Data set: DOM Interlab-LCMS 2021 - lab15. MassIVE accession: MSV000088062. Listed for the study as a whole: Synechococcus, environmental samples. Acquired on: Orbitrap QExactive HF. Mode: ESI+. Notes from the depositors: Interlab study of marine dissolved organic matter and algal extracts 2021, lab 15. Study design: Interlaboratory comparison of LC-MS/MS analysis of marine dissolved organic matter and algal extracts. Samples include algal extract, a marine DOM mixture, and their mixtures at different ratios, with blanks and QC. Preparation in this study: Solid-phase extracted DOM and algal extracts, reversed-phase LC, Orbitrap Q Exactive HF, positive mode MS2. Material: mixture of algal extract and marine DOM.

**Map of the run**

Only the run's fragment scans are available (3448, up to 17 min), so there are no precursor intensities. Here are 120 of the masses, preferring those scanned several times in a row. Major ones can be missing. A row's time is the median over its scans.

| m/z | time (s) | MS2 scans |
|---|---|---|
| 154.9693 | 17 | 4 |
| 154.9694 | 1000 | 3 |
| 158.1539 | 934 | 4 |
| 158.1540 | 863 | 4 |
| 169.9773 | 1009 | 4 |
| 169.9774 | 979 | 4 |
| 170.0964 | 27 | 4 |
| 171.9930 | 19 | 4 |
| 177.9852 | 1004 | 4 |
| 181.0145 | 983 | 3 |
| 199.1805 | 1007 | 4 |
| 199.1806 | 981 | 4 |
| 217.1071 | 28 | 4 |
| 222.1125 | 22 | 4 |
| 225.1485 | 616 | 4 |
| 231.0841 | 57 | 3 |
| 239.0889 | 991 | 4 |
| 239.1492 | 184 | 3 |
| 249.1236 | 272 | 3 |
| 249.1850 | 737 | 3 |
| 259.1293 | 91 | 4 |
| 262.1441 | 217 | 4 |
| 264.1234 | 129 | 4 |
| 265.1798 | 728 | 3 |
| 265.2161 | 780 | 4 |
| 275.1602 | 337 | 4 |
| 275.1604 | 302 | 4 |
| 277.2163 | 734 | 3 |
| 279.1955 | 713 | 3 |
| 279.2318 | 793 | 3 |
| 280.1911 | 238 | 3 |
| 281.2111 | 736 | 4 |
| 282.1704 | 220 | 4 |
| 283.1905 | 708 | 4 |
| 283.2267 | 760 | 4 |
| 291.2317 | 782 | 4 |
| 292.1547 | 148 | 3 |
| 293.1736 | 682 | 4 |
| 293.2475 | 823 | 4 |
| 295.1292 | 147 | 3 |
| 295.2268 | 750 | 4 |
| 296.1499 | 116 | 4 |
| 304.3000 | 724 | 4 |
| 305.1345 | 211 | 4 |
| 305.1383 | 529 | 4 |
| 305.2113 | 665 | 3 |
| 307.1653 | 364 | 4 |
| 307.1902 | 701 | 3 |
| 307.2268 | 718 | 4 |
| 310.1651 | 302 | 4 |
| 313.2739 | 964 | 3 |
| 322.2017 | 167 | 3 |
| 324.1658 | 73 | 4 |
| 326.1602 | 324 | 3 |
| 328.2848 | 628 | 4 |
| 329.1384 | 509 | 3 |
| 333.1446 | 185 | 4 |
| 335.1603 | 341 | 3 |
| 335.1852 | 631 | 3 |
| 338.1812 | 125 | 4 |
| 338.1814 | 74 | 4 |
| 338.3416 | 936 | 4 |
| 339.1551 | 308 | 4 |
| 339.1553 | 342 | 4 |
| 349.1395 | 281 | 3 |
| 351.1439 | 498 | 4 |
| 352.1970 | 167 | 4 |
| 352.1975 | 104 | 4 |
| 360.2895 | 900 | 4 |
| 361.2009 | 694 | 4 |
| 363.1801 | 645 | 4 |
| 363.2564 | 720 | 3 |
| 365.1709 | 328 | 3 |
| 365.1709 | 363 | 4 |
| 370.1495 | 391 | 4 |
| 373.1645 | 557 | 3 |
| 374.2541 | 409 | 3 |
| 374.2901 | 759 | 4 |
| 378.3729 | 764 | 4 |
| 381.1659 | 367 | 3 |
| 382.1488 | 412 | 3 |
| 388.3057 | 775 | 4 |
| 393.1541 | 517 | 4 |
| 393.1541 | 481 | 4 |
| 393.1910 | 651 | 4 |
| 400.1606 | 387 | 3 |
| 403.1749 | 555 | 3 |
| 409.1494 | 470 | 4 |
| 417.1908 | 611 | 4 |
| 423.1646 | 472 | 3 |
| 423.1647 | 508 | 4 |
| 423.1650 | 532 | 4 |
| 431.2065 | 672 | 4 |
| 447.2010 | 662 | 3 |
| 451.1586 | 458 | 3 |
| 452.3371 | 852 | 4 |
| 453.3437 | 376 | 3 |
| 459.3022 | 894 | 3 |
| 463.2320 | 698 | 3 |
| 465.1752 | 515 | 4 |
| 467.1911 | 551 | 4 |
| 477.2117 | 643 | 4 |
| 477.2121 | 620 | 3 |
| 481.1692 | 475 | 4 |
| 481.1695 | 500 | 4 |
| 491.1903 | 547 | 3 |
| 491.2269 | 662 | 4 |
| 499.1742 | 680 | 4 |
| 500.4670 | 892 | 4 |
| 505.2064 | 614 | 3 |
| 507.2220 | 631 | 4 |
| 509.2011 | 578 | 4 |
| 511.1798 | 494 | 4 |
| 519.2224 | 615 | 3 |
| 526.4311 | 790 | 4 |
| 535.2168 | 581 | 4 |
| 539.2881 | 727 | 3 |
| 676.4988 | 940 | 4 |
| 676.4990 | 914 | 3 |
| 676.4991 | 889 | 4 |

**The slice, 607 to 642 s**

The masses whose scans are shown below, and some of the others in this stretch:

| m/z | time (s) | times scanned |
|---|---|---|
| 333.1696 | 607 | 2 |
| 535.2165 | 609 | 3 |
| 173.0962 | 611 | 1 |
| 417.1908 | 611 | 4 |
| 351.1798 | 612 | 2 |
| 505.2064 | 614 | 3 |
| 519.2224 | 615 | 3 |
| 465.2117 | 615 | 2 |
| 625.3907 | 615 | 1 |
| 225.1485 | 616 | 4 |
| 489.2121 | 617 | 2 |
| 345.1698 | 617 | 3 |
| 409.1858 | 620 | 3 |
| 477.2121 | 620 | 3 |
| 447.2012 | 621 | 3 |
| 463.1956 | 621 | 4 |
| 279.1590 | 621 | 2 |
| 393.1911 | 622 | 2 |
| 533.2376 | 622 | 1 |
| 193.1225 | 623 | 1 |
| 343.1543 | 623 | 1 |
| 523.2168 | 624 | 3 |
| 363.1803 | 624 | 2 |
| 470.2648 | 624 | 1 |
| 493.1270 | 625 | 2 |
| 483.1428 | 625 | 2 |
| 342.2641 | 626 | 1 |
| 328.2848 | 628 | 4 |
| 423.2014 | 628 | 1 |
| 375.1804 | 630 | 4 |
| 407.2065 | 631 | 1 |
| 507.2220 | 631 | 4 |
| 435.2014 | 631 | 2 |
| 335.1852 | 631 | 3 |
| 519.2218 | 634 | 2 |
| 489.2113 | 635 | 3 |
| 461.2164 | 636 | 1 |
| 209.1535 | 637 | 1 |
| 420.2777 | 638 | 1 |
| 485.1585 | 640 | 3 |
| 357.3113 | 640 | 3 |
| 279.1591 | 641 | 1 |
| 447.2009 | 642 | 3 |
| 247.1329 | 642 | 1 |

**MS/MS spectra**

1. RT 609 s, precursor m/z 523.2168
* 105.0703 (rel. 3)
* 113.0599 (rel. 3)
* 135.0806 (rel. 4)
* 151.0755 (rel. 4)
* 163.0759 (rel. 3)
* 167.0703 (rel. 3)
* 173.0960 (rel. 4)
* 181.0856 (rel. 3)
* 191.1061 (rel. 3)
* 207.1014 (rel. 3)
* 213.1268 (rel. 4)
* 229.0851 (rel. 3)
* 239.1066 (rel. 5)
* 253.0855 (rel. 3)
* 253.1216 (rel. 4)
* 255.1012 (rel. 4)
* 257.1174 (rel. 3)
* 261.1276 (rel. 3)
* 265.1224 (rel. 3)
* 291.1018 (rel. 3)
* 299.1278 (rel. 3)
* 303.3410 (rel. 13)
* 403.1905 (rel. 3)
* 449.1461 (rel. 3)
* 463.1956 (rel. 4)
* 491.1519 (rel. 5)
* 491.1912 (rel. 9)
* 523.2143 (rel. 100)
Losses from the precursor: CH4O to 491.1912, C2H4O2 to 463.1956. Small ions: 135.0806 C9H11O+, 113.0599 C6H9O2+, 105.0703 C8H9+. No formula scored well. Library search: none.

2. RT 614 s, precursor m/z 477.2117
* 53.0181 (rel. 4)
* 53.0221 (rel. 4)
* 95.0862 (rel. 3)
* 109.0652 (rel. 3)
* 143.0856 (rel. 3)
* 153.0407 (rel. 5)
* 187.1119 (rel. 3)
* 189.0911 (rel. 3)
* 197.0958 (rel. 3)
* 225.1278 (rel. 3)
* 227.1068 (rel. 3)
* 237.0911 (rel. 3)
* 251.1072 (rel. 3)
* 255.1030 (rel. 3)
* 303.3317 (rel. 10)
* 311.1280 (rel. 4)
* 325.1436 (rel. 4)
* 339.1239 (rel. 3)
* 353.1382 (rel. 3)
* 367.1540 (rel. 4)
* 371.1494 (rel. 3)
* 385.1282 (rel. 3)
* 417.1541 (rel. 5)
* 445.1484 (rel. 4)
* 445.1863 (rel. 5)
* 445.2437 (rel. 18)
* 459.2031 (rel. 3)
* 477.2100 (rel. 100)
Losses from the precursor: H2O to 459.2031, CH4O to 445.1863. Small ions: 143.0856 C11H11+, 109.0652 C7H9O+, 95.0862 C7H11+. No formula scored well. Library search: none.

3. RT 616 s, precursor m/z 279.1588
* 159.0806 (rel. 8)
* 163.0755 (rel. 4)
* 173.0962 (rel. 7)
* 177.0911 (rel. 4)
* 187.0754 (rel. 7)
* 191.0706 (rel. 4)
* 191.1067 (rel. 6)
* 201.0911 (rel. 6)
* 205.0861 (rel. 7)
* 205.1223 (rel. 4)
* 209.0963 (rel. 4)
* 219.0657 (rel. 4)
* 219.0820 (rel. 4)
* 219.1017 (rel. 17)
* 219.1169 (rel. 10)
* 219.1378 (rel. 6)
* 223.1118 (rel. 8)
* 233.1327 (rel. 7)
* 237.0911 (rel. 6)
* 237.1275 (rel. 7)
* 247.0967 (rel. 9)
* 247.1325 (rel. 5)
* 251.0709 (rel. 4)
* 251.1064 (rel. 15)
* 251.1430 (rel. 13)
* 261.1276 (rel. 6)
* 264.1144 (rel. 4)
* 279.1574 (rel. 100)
Losses from the precursor: CH4O to 247.1325, C2H4O2 to 219.1378. No formula scored well. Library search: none.

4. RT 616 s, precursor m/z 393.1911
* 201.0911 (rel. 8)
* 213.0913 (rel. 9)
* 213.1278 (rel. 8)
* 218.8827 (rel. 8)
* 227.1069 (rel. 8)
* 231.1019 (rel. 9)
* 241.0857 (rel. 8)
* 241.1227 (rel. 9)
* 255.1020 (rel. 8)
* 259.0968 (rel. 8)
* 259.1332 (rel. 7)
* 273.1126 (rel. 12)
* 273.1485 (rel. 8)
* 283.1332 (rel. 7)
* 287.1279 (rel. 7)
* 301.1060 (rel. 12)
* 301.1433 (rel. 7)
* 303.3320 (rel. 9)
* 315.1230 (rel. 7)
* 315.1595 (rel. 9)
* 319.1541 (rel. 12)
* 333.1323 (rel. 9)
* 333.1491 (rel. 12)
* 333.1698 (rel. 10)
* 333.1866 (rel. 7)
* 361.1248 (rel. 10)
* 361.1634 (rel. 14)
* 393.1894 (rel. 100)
Best ion formula, uncertain: C21H29O7+. This scan alone may not settle the call. Estimated probability 0.80.
Peaks:
- 393.1894: C21H29O7+ precursor
- 333.1698: C19H25O5+ (C2H4O2 lost)
- 319.1541: C18H23O5+ (C3H6O2 lost)
- 315.1595: C19H23O4+ (C2H6O3 lost)
- 315.1230: C18H19O5+
- 301.1433: C18H21O4+ (C3H8O3 lost)
- 287.1279: C17H19O4+
- 283.1332: C18H19O3+
- 273.1485: C17H21O3+
- 273.1126: C16H17O4+
- 259.1332: C16H19O3+
- 259.0968: C15H15O4+
- 241.1227: C16H17O2+
- 231.1019: C14H15O3+
- 227.1069: C15H15O2+
- 213.1278: C15H17O+
- 213.0913: C14H13O2+
- 201.0911: C13H13O2+

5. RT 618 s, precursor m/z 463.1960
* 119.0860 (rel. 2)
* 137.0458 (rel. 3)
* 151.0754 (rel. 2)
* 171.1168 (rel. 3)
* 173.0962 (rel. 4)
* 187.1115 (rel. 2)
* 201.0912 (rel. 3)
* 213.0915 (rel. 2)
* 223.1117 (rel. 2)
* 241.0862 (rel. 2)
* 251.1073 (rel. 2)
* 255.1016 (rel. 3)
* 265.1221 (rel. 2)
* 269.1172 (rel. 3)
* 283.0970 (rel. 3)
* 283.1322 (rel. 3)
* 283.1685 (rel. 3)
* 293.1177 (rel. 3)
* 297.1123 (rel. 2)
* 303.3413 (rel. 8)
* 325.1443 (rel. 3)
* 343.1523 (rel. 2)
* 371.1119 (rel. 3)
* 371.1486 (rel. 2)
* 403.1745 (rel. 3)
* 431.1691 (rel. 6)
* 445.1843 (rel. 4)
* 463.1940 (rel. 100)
Losses from the precursor: C2H4O2 to 403.1745, C6H12O6 to 283.1322. Small ions: 171.1168 C13H15+, 137.0458 C5H5N4O+, 119.0860 C9H11+. No formula scored well. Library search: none.

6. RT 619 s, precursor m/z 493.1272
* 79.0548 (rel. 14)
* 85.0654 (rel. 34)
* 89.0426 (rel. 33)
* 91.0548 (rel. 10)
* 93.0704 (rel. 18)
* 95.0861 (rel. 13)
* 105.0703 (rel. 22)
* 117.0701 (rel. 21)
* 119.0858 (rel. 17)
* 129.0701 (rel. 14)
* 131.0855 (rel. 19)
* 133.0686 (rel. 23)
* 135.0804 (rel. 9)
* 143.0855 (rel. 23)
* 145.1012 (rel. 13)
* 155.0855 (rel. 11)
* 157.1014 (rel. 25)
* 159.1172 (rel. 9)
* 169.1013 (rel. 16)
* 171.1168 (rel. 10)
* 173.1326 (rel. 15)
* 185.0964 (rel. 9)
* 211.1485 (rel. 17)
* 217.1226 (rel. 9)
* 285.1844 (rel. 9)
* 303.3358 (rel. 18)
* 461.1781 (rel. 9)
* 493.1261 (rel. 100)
Small ions: 173.1326 C13H17+, 171.1168 C13H15+, 169.1013 C13H13+, 159.1172 C12H15+, 157.1014 C12H13+, 155.0855 C12H11+, 145.1012 C11H13+, 143.0855 C11H11+, 135.0804 C9H11O+, 131.0855 C10H11+, 129.0701 C10H9+, 119.0858 C9H11+, 117.0701 C9H9+, 105.0703 C8H9+, 95.0861 C7H11+, 93.0704 C7H9+, 91.0548 C7H7+, 85.0654 C5H9O+, 79.0548 C6H7+. Possible markers: 91.0548 (benzyl or tropylium). Tentative formulas, best first: C22H25N2O9S+ 0.31. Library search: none.

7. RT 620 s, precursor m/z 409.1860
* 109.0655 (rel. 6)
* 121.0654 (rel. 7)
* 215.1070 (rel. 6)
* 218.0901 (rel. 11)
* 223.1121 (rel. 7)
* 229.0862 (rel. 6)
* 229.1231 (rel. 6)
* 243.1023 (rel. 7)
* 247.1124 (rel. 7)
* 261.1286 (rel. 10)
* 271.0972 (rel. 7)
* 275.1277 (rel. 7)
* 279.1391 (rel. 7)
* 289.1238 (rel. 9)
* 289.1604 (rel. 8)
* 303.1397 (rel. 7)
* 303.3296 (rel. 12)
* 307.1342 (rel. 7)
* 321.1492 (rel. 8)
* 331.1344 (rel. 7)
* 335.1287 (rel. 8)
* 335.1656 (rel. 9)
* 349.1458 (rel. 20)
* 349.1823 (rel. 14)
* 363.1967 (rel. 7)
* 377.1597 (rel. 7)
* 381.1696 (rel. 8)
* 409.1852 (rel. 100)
Best ion formula, uncertain: C21H29O8+. Another ion of the same compound would help confirm this.

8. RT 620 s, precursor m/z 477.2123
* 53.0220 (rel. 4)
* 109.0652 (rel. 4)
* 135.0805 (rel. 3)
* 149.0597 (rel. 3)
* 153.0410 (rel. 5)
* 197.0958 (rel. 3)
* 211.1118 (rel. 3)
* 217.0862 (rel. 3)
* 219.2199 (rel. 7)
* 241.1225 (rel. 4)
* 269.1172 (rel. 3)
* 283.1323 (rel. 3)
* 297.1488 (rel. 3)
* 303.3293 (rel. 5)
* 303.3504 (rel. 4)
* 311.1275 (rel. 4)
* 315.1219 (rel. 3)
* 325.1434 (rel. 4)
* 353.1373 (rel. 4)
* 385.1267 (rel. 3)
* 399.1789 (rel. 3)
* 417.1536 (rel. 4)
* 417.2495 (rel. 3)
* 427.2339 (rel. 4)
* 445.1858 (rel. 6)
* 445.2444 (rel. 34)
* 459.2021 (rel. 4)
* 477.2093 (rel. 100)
Losses from the precursor: H2O to 459.2021, CH4O to 445.1858. Small ions: 135.0805 C9H11O+, 109.0652 C7H9O+. No formula scored well. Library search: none.

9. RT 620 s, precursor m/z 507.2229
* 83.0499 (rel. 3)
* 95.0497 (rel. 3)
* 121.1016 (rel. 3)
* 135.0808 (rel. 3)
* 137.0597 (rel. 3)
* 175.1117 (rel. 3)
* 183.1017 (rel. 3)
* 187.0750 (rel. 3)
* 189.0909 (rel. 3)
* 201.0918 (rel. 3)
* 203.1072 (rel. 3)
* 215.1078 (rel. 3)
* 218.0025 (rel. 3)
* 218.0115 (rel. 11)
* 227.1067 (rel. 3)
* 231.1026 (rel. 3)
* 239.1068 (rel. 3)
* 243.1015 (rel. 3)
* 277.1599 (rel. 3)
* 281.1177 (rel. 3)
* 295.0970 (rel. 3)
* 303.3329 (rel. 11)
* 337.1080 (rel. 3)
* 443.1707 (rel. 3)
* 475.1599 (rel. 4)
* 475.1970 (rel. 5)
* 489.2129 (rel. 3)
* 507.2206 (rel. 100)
Best ion formula, uncertain: C26H35O10+. Estimated probability 0.59.
Peaks:
- 507.2206: C26H35O10+ precursor
- 489.2129: C26H33O9+ (H2O lost)
- 475.1970: C25H31O9+ (CH4O lost)
- 443.1707: C24H27O8+
- 281.1177: C18H17O3+
- 277.1599: C20H21O+
- 243.1015: C15H15O3+
- 239.1068: C16H15O2+
- 231.1026: C14H15O3+
- 227.1067: C15H15O2+
- 215.1078: C14H15O2+
- 203.1072: C13H15O2+
- 201.0918: C13H13O2+
- 189.0909: C12H13O2+
- 187.0750: C12H11O2+
- 183.1017: C10H15O3+
- 175.1117: C12H15O+
- 137.0597: C8H9O2+
- 135.0808: C9H11O+
- 121.1016: C9H13+
- 95.0497: C6H7O+
- 83.0499: C5H7O+
Ranked candidates for C26H34O10 [M+H]+:
- COc1ccc2c(c1)CC(CO)C(COC1OC(CO)C(O)C(O)C1O)C2c1ccc(O)c(OC)c1 (13%)
- Aviculin, COc1cc(C2c3cc(O)c(OC)cc3CC(CO)C2COC2OC(C)C(O)C(O)C2O)ccc1O (7%)
- other (80%)

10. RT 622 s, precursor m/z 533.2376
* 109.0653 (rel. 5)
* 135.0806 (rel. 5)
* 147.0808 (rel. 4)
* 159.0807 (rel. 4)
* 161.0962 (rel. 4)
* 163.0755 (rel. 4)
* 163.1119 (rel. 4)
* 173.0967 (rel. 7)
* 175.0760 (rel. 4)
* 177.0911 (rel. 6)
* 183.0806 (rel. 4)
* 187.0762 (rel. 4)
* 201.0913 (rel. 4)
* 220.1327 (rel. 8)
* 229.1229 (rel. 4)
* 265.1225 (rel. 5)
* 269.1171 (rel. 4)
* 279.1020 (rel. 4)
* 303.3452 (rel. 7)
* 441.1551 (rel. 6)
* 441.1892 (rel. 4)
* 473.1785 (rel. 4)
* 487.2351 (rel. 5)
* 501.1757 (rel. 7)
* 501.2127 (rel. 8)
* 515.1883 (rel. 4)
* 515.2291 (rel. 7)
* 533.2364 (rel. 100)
Best ion formula, uncertain: C28H37O10+. Estimated probability 0.81.
Peaks:
- 533.2364: C28H37O10+ precursor
- 515.2291: C28H35O9+ (H2O lost)
- 501.2127: C27H33O9+ (CH4O lost)
- 487.2351: C27H35O8+ (CH2O2 lost)
- 279.1020: C18H15O3+
- 269.1171: C17H17O3+
- 265.1225: C18H17O2+
- 229.1229: C15H17O2+
- 201.0913: C13H13O2+
- 187.0762: C12H11O2+
- 183.0806: C13H11O+
- 177.0911: C11H13O2+
- 175.0760: C11H11O2+
- 173.0967: C12H13O+
- 163.1119: C11H15O+
- 163.0755: C10H11O2+
- 161.0962: C11H13O+
- 159.0807: C11H11O+
- 147.0808: C10H11O+
- 135.0806: C9H11O+
- 109.0653: C7H9O+

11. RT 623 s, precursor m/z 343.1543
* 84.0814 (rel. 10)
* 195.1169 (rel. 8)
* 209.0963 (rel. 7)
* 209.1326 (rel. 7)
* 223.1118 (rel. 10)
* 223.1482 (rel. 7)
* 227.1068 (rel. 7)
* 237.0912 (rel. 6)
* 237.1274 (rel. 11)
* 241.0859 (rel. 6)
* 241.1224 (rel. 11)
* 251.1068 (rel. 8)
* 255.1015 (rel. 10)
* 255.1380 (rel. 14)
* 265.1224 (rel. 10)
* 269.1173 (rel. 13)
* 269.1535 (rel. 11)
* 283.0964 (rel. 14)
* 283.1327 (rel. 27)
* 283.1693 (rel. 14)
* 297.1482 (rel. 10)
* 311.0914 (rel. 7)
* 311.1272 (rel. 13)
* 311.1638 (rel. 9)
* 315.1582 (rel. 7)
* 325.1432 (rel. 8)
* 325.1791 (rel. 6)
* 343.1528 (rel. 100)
Losses from the precursor: C2H4O2 to 283.1327, C2H2O3 to 269.1535. Small ions: 84.0814 C5H10N+. Possible markers: 84.0814 (lysine or pipecolate immonium). No formula scored well. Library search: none.

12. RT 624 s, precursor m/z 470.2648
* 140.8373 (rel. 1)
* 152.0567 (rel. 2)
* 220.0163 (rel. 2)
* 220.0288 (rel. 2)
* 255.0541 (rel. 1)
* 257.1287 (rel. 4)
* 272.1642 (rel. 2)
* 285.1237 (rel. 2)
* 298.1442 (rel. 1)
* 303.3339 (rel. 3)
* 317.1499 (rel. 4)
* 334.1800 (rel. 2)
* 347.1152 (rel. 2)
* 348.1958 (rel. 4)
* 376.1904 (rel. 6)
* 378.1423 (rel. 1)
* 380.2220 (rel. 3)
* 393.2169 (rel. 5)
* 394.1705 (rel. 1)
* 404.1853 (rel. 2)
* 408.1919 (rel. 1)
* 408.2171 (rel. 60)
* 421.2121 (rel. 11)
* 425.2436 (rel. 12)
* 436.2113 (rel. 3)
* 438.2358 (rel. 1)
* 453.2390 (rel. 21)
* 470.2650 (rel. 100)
The ion is C26H36N3O5+. Estimated probability 0.92.
Peaks:
- 470.2650: C26H36N3O5+ precursor
- 453.2390: C26H33N2O5+ (NH3 lost)
- 425.2436: C25H33N2O4+ (CH3NO lost)
- 421.2121: C25H29N2O4+
- 408.2171: C25H30NO4+ (CH6N2O lost)
- 393.2169: C24H29N2O3+ (C2H7NO2 lost)
- 380.2220: C24H30NO3+ (C2H6N2O2 lost)
- 376.1904: C24H26NO3+
- 348.1958: C23H26NO2+
- 317.1499: C17H21N2O4+
- 257.1287: C15H17N2O2+

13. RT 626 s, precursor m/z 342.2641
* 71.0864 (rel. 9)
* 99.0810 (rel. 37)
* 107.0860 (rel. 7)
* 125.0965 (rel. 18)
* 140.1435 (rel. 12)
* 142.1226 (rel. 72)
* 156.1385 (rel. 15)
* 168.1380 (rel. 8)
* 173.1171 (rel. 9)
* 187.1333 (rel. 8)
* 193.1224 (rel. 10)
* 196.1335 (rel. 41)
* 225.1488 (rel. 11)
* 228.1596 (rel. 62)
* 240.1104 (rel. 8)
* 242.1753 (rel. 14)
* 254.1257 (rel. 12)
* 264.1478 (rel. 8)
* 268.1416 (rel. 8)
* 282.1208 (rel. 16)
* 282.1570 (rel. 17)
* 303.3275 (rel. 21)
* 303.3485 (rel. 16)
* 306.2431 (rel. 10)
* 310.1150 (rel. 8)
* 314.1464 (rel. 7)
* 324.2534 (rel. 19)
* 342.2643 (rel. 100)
Best ion formula, uncertain: C19H36NO4+. Estimated probability 0.88.
Peaks:
- 342.2643: C19H36NO4+ precursor
- 324.2534: C19H34NO3+ (H2O lost)
- 306.2431: C19H32NO2+ (2 H2O lost)
- 242.1753: C13H24NO3+
- 228.1596: C12H22NO3+
- 225.1488: C13H21O3+
- 196.1335: C11H18NO2+
- 187.1333: C10H19O3+
- 173.1171: C9H17O3+
- 168.1380: C10H18NO+
- 156.1385: C9H18NO+
- 142.1226: C8H16NO+
- 140.1435: C9H18N+
- 125.0965: C8H13O+
- 107.0860: C8H11+
- 99.0810: C6H11O+
- 71.0864: C5H11+

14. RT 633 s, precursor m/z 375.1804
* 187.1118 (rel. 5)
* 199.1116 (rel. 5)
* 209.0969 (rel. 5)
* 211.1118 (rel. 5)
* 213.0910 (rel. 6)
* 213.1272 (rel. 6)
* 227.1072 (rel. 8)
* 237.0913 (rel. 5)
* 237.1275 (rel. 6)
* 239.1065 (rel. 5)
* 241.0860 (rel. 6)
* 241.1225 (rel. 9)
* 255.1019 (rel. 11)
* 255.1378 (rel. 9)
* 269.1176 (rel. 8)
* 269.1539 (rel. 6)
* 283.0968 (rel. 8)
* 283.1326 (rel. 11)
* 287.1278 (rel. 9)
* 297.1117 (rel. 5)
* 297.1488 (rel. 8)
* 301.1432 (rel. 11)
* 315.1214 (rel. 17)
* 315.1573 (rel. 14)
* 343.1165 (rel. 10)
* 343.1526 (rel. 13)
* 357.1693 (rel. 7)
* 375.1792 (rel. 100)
Likely formula C21H26O6 ([M+H]+, ion C21H27O6+). Estimated probability 0.72.
Peaks:
- 375.1792: C21H27O6+ precursor
- 357.1693: C21H25O5+ (H2O lost)
- 301.1432: C18H21O4+ (C3H6O2 lost)
- 297.1488: C19H21O3+ (C2H6O3 lost)
- 297.1117: C18H17O4+
- 287.1278: C17H19O4+ (C4H8O2 lost)
- 283.1326: C18H19O3+ (C3H8O3 lost)
- 269.1539: C18H21O2+
- 269.1176: C17H17O3+
- 255.1378: C17H19O2+
- 255.1019: C16H15O3+
- 241.1225: C16H17O2+
- 241.0860: C15H13O3+
- 239.1065: C16H15O2+
- 237.1275: C17H17O+
- 227.1072: C15H15O2+
- 213.1272: C15H17O+
- 213.0910: C14H13O2+
- 211.1118: C15H15O+
- 209.0969: C15H13O+
- 199.1116: C14H15O+
- 187.1118: C13H15O+

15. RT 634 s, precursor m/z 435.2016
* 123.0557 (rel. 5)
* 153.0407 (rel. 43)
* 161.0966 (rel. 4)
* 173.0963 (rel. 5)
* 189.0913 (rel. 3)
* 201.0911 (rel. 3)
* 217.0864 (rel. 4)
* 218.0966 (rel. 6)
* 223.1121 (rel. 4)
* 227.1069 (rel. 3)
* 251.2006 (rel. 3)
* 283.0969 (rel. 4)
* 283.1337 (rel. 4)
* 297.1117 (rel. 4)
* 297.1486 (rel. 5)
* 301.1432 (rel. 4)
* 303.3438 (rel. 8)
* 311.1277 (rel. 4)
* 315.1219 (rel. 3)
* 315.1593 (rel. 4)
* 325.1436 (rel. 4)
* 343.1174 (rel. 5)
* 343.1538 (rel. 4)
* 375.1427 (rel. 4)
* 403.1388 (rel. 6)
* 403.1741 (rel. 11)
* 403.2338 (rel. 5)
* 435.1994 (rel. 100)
Small ions: 123.0557 C6H7N2O+. No formula scored well. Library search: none.

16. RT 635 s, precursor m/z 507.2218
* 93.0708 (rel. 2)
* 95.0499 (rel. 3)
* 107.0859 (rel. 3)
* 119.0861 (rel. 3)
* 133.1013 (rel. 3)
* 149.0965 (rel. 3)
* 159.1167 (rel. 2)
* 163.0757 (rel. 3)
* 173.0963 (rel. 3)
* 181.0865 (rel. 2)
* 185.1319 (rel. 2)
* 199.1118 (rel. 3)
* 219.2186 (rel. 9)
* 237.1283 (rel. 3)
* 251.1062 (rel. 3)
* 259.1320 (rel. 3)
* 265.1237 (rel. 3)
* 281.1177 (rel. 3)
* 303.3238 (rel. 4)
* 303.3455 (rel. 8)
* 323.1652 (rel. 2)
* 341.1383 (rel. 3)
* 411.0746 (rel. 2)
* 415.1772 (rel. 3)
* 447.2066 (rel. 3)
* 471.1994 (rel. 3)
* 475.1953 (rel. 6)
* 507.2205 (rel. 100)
Losses from the precursor: CH4O to 475.1953. Small ions: 159.1167 C12H15+, 149.0965 C10H13O+, 133.1013 C10H13+, 119.0861 C9H11+, 107.0859 C8H11+, 95.0499 C6H7O+. No formula scored well. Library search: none.

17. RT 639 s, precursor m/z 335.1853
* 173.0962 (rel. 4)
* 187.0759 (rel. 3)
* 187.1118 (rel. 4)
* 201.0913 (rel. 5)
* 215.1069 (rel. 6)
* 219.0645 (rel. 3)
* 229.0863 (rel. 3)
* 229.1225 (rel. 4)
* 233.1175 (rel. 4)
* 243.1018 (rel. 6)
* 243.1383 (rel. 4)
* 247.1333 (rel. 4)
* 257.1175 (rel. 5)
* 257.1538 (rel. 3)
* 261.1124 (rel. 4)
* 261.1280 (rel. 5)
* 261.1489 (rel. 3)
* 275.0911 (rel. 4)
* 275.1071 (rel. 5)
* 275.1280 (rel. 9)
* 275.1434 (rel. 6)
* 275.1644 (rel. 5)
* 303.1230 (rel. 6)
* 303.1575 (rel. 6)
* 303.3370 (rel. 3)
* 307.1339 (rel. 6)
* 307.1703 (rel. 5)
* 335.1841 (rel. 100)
The ion is C19H27O5+. Another ion of the same compound would help confirm this. Estimated probability 0.92.
Peaks:
- 335.1841: C19H27O5+ precursor
- 275.1644: C17H23O3+ (C2H4O2 lost)
- 275.1280: C16H19O4+ (C3H8O lost)
- 261.1489: C16H21O3+ (C3H6O2 lost)
- 261.1124: C15H17O4+ (C4H10O lost)
- 257.1538: C17H21O2+ (C2H6O3 lost)
- 257.1175: C16H17O3+
- 247.1333: C15H19O3+ (C4H8O2 lost)
- 243.1383: C16H19O2+ (C3H8O3 lost)
- 233.1175: C14H17O3+
- 229.1225: C15H17O2+
- 215.1069: C14H15O2+
- 201.0913: C13H13O2+
- 187.1118: C13H15O+
- 187.0759: C12H11O2+
- 173.0962: C12H13O+

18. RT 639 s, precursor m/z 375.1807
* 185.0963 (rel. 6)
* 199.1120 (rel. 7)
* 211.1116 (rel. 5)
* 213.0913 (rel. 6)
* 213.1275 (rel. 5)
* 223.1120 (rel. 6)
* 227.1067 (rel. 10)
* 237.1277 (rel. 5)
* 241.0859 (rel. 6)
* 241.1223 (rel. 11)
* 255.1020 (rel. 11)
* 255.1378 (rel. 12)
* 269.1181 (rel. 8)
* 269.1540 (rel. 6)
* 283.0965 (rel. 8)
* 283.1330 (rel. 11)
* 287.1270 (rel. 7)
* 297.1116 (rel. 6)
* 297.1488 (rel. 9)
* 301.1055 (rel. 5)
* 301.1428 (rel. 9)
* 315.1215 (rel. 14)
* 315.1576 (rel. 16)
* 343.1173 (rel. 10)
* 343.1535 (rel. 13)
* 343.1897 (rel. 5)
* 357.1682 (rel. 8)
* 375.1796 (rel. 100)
Likely formula C21H26O6 ([M+H]+, ion C21H27O6+). Estimated probability 0.72.
Peaks:
- 375.1796: C21H27O6+ precursor
- 343.1535: C20H23O5+ (CH4O lost)
- 301.1428: C18H21O4+ (C3H6O2 lost)
- 297.1488: C19H21O3+ (C2H6O3 lost)
- 297.1116: C18H17O4+
- 283.1330: C18H19O3+ (C3H8O3 lost)
- 269.1540: C18H21O2+
- 269.1181: C17H17O3+
- 255.1378: C17H19O2+
- 255.1020: C16H15O3+
- 241.1223: C16H17O2+
- 241.0859: C15H13O3+
- 237.1277: C17H17O+
- 227.1067: C15H15O2+
- 223.1120: C16H15O+
- 213.1275: C15H17O+
- 213.0913: C14H13O2+
- 211.1116: C15H15O+
- 199.1120: C14H15O+
- 185.0963: C13H13O+

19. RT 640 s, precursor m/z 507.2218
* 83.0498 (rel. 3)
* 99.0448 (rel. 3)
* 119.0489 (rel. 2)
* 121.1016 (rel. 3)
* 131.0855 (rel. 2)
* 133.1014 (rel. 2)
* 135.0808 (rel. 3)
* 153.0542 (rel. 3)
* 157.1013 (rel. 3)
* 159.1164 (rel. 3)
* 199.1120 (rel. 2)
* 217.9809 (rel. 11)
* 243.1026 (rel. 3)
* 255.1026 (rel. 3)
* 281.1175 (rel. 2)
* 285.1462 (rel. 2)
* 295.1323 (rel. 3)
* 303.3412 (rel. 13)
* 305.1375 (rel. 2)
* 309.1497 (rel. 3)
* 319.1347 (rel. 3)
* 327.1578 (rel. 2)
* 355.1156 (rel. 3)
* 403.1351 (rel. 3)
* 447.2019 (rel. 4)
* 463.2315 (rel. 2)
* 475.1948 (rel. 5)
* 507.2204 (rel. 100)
Losses from the precursor: CO2 to 463.2315, C2H4O2 to 447.2019, C6H12O6 to 327.1578. Small ions: 157.1013 C12H13+, 135.0808 C9H11O+, 133.1014 C10H13+, 131.0855 C10H11+, 121.1016 C9H13+, 99.0448 C5H7O2+, 83.0498 C5H7O+. No formula scored well. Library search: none.

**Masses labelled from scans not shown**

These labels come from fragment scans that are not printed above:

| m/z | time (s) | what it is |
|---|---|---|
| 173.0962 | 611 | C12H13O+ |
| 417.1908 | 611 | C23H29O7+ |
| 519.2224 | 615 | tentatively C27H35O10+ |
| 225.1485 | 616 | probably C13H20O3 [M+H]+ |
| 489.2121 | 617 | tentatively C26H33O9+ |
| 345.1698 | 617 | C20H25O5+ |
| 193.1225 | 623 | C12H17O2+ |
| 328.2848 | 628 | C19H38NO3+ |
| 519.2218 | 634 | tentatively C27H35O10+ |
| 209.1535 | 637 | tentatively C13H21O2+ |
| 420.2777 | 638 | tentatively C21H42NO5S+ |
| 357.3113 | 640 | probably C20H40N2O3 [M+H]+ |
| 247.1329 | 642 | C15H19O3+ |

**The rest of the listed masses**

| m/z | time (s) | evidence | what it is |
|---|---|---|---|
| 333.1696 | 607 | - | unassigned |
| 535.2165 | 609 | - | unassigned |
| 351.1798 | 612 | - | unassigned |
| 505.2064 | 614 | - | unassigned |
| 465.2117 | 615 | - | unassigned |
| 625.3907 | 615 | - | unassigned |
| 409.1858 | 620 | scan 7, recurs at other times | tentatively C21H29O8+ (perhaps background, or a peak's tail) |
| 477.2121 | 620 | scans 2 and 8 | unassigned |
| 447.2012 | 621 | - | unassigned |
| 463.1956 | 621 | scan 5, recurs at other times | unassigned (perhaps background, or a peak's tail) |
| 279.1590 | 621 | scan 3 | unassigned |
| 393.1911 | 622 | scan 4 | tentatively C21H29O7+ |
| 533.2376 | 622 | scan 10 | tentatively C28H37O10+ |
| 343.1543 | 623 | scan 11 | unassigned |
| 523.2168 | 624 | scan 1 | unassigned |
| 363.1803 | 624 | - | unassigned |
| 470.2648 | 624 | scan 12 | C26H36N3O5+ |
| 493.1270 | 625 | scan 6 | unassigned |
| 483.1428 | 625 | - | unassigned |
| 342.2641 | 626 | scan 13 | tentatively C19H36NO4+ |
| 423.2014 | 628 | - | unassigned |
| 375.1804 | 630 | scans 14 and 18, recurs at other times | probably C21H26O6 [M+H]+ (perhaps background, or a peak's tail) |
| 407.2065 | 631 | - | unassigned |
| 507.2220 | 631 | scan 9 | tentatively C26H35O10+ |
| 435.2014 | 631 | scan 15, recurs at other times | unassigned (perhaps background, or a peak's tail) |
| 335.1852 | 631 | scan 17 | probably C19H27O5+ |
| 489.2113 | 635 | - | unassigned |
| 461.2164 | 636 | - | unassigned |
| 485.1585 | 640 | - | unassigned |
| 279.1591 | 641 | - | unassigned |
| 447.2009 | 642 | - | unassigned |